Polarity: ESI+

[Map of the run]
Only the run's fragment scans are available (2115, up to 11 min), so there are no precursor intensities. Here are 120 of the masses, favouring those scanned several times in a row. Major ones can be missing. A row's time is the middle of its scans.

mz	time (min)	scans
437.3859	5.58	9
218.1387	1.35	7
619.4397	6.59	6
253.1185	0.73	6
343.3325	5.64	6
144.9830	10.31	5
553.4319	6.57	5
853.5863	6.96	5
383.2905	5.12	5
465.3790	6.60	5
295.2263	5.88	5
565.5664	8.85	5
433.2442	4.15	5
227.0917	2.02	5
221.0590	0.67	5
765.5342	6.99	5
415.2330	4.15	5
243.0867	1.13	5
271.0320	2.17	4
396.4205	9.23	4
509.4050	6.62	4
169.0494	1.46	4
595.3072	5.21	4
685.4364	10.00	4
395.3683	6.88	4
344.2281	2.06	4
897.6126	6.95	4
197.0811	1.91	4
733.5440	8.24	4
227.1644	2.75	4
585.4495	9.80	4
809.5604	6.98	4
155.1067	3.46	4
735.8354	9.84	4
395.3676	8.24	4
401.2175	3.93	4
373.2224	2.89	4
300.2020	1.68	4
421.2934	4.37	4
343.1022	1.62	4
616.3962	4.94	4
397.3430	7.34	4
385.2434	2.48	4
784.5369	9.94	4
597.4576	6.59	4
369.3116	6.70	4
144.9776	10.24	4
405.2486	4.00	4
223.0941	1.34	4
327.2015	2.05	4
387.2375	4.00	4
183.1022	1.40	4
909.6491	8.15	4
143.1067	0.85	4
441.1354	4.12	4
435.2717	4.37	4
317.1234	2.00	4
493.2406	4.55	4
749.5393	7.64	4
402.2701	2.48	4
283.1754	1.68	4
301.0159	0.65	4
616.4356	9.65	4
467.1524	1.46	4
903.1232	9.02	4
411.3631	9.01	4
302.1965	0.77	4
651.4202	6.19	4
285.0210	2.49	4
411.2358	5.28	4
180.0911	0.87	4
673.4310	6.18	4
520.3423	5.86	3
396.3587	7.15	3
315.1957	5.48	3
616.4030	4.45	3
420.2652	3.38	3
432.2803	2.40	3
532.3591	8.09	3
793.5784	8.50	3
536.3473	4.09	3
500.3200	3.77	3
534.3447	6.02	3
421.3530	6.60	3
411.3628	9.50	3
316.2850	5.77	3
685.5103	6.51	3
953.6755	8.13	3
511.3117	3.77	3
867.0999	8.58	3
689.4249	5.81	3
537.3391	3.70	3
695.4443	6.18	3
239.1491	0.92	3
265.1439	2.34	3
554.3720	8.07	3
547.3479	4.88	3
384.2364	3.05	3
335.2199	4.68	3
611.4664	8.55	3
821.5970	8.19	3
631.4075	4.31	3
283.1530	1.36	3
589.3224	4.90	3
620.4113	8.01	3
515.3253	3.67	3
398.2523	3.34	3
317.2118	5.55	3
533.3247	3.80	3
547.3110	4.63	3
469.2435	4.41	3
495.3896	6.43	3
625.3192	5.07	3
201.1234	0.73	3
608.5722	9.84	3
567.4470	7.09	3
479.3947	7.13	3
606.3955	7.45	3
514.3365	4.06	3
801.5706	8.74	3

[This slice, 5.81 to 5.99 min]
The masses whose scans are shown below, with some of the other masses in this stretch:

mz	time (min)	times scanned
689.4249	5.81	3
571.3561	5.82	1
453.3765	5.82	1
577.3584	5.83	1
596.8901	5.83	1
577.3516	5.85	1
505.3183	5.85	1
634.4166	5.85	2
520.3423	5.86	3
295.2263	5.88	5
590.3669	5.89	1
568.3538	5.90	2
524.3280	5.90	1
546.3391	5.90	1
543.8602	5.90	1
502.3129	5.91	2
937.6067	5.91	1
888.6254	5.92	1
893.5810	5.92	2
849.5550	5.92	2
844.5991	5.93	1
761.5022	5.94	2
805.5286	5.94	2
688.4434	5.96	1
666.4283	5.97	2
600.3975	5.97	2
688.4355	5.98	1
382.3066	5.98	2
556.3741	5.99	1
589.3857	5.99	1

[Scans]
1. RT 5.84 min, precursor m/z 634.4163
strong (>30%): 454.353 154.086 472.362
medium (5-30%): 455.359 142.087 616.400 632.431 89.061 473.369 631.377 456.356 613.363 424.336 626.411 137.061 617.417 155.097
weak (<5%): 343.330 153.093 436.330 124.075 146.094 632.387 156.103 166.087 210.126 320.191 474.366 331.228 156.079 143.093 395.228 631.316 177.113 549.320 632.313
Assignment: Tentative composition C31H57N5NaO7+. Another ion of the same compound would help confirm this. Confidence 0.57.
Fragment ions: 473.369 C24H49N4O5+; 472.362 C25H47N5NaO2+; 454.353 C26H48NO5+; 436.330 C26H43N3NaO+; 210.126 C13H17NNa+; 166.087 C9H12NO2+; 154.086 C8H12NO2+; 146.094 C8H13NNa+; 142.087 C7H12NO2+; 124.075 C7H10NO+

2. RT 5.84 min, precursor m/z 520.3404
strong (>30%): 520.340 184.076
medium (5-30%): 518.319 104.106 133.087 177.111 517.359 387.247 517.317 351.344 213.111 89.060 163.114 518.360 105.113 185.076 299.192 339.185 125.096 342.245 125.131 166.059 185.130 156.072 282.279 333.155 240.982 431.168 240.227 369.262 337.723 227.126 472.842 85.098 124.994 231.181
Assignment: Ion C26H51NO7P+, likely [M+H]+ of C26H50NO7P; structure open.

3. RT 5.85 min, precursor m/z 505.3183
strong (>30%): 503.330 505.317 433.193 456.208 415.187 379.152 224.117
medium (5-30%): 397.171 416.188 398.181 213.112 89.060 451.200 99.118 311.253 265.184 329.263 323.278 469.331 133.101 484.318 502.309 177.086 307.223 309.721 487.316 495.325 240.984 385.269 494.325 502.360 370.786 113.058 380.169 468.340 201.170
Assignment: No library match. No formula scored well. Small ions: 89.060 C4H9O2+.

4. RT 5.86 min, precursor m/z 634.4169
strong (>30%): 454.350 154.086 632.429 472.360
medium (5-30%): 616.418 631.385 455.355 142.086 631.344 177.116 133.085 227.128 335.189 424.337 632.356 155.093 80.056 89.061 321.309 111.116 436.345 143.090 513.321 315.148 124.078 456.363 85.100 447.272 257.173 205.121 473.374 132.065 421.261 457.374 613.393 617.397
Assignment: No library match. No formula scored well. Small ions: 155.093 C6H11N4O+, 154.086 C8H12NO2+, 142.086 C7H12NO2+, 132.065 C5H10NO3+.

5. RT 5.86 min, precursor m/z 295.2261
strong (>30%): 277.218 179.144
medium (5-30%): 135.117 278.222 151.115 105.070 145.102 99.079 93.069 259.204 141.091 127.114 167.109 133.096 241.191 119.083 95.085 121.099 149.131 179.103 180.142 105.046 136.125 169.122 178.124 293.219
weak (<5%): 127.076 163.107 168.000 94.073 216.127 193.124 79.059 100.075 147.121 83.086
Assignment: Ion formula C18H31O3+; adduct and structure open. A better scan would help confirm this.

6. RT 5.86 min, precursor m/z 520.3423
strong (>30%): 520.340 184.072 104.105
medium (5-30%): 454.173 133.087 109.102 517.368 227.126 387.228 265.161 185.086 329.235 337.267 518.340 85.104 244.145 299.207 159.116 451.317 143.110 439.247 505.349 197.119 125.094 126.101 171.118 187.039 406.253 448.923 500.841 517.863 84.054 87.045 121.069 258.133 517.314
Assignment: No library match. No formula scored well. Small ions: 159.116 C12H15+.

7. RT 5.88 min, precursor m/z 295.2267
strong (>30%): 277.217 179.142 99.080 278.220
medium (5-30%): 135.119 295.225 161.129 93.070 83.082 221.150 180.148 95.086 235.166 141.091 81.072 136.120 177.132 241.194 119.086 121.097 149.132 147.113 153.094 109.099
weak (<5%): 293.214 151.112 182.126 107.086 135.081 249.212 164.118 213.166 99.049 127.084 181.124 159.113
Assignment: A weak lead: FA 18:3;O, C18H30O3, [M+H]+. A better scan would help confirm this. Confidence 0.54.
Fragment ions: 295.225 precursor; 277.217 C18H29O2+ (H2O lost); 179.142 C12H19O+; 151.112 C10H15O+; 149.132 C11H17+; 141.091 C8H13O2+; 135.081 C9H11O+; 119.086 C9H11+; 107.086 C8H11+; 99.080 C6H11O+; 95.086 C7H11+; 93.070 C7H9+

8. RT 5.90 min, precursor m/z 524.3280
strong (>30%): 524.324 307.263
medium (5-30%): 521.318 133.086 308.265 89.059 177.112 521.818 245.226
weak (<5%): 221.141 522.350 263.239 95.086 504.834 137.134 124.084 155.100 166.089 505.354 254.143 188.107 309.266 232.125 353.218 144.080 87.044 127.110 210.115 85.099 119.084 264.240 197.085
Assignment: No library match. No formula scored well. Small ions: 95.086 C7H11+, 89.059 C4H9O2+.

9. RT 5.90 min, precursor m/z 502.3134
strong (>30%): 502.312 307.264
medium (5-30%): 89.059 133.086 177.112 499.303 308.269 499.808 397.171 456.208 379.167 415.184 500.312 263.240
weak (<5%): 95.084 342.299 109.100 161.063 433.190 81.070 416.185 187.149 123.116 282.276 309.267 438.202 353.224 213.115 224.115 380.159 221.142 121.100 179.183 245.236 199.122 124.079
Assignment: Tentative composition C27H45NNaO6+. A better scan would help confirm this.

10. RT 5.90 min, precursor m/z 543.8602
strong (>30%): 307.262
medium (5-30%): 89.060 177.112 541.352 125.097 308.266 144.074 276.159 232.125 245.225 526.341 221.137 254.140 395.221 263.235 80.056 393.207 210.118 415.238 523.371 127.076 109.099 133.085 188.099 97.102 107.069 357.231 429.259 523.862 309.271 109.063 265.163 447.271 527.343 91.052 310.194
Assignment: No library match. No formula scored well. Small ions: 127.076 C7H11O2+, 89.060 C4H9O2+.

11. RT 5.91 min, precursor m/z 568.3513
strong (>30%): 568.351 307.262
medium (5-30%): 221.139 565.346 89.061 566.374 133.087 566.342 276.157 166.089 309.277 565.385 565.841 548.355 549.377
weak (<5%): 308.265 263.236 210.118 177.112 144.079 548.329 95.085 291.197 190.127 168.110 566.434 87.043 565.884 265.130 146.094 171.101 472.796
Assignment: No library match. No formula scored well. Small ions: 171.101 C9H15O3+, 95.085 C7H11+.

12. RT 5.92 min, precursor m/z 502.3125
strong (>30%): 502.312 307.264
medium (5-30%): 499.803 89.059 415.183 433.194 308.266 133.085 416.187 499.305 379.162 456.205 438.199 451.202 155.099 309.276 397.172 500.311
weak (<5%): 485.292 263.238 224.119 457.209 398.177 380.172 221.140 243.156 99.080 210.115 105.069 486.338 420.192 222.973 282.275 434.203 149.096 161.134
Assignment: Tentative composition C27H45NNaO6+. A better scan would help confirm this.

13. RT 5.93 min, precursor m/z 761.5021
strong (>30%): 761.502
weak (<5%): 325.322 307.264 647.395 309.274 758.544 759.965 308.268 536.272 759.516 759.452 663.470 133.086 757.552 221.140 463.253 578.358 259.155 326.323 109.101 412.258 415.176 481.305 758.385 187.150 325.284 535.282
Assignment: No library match. No formula scored well. Small ions: 109.101 C8H13+.

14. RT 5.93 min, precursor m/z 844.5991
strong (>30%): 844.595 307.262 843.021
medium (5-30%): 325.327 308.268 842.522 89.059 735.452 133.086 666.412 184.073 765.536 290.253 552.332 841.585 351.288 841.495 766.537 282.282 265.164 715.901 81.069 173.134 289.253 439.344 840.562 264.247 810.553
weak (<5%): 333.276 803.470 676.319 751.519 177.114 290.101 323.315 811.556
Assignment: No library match. No formula scored well. Small ions: 81.069 C6H9+.

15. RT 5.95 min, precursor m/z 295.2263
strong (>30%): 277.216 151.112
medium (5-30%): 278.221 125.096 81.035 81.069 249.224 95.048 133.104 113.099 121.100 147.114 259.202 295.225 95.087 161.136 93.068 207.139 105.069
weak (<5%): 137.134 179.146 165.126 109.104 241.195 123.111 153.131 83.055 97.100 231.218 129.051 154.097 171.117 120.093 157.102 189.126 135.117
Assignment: Ion C18H31O3+, likely [M+H]+ of C18H30O3; structure open. A better scan would help confirm this. Confidence 0.83.
Fragment ions: 295.225 precursor; 277.216 C18H29O2+ (H2O lost); 241.195 C18H25+ (3 H2O lost); 165.126 C11H17O+; 151.112 C10H15O+; 125.096 C8H13O+; 121.100 C9H13+; 105.069 C8H9+; 95.048 C6H7O+; 81.069 C6H9+
Possible structures for C18H30O3 [M+H]+ (probability): 8-(5-hexylfuran-2-yl)octanoic acid, CCCCCCc1ccc(CCCCCCCC(=O)O)o1 0.42; OPC-8, CCC=CCC1C(=O)CCC1CCCCCCCC(=O)O 0.05; not listed 0.53

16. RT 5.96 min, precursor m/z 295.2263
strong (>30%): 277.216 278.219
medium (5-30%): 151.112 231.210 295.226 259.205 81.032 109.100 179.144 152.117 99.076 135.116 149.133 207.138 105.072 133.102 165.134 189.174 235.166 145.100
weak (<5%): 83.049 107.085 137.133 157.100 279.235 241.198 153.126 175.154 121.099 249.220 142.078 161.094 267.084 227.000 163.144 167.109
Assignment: Probably FA 18:3;O, C18H30O3, as [M+H]+. Confidence 0.71.
Fragment ions: 295.226 precursor; 277.216 C18H29O2+ (H2O lost); 259.205 C18H27O+ (2 H2O lost); 231.210 C17H27+ (CH2O2 + H2O lost); 207.138 C13H19O2+ (C5H12O lost); 179.144 C12H19O+; 157.100 C12H13+; 151.112 C10H15O+; 149.133 C11H17+; 137.133 C10H17+; 135.116 C10H15+; 107.085 C8H11+; 83.049 C5H7O+

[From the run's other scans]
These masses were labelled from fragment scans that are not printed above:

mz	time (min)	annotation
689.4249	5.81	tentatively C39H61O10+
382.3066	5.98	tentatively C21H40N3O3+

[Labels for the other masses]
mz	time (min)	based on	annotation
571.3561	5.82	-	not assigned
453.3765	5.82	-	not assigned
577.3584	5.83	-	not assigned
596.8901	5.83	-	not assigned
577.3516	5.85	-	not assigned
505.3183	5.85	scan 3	not assigned
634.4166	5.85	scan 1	tentatively C31H57N5NaO7+
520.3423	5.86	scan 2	probably C26H50NO7P [M+H]+
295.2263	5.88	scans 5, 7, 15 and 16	likely FA 18:3;O, C18H30O3 [M+H]+
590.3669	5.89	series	probably an ethoxylated polymer, one of a series 44.026 Da apart in neutral mass
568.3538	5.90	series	probably an ethoxylated polymer, one of a series 44.026 Da apart in neutral mass
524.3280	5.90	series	probably an ethoxylated polymer, one of a series 44.026 Da apart in neutral mass
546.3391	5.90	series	probably an ethoxylated polymer, one of a series 44.026 Da apart in neutral mass
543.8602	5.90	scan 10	not assigned
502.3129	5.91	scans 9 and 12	tentatively C27H45NNaO6+, in a PEG-type series, so probably a contaminant
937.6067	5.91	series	probably an ethoxylated polymer, one of a series 44.026 Da apart in neutral mass
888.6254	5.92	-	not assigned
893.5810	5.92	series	probably an ethoxylated polymer, one of a series 44.026 Da apart in neutral mass
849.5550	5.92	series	probably an ethoxylated polymer, one of a series 44.026 Da apart in neutral mass
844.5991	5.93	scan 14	not assigned
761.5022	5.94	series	probably an ethoxylated polymer, one of a series 44.026 Da apart in neutral mass
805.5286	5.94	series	probably an ethoxylated polymer, one of a series 44.026 Da apart in neutral mass
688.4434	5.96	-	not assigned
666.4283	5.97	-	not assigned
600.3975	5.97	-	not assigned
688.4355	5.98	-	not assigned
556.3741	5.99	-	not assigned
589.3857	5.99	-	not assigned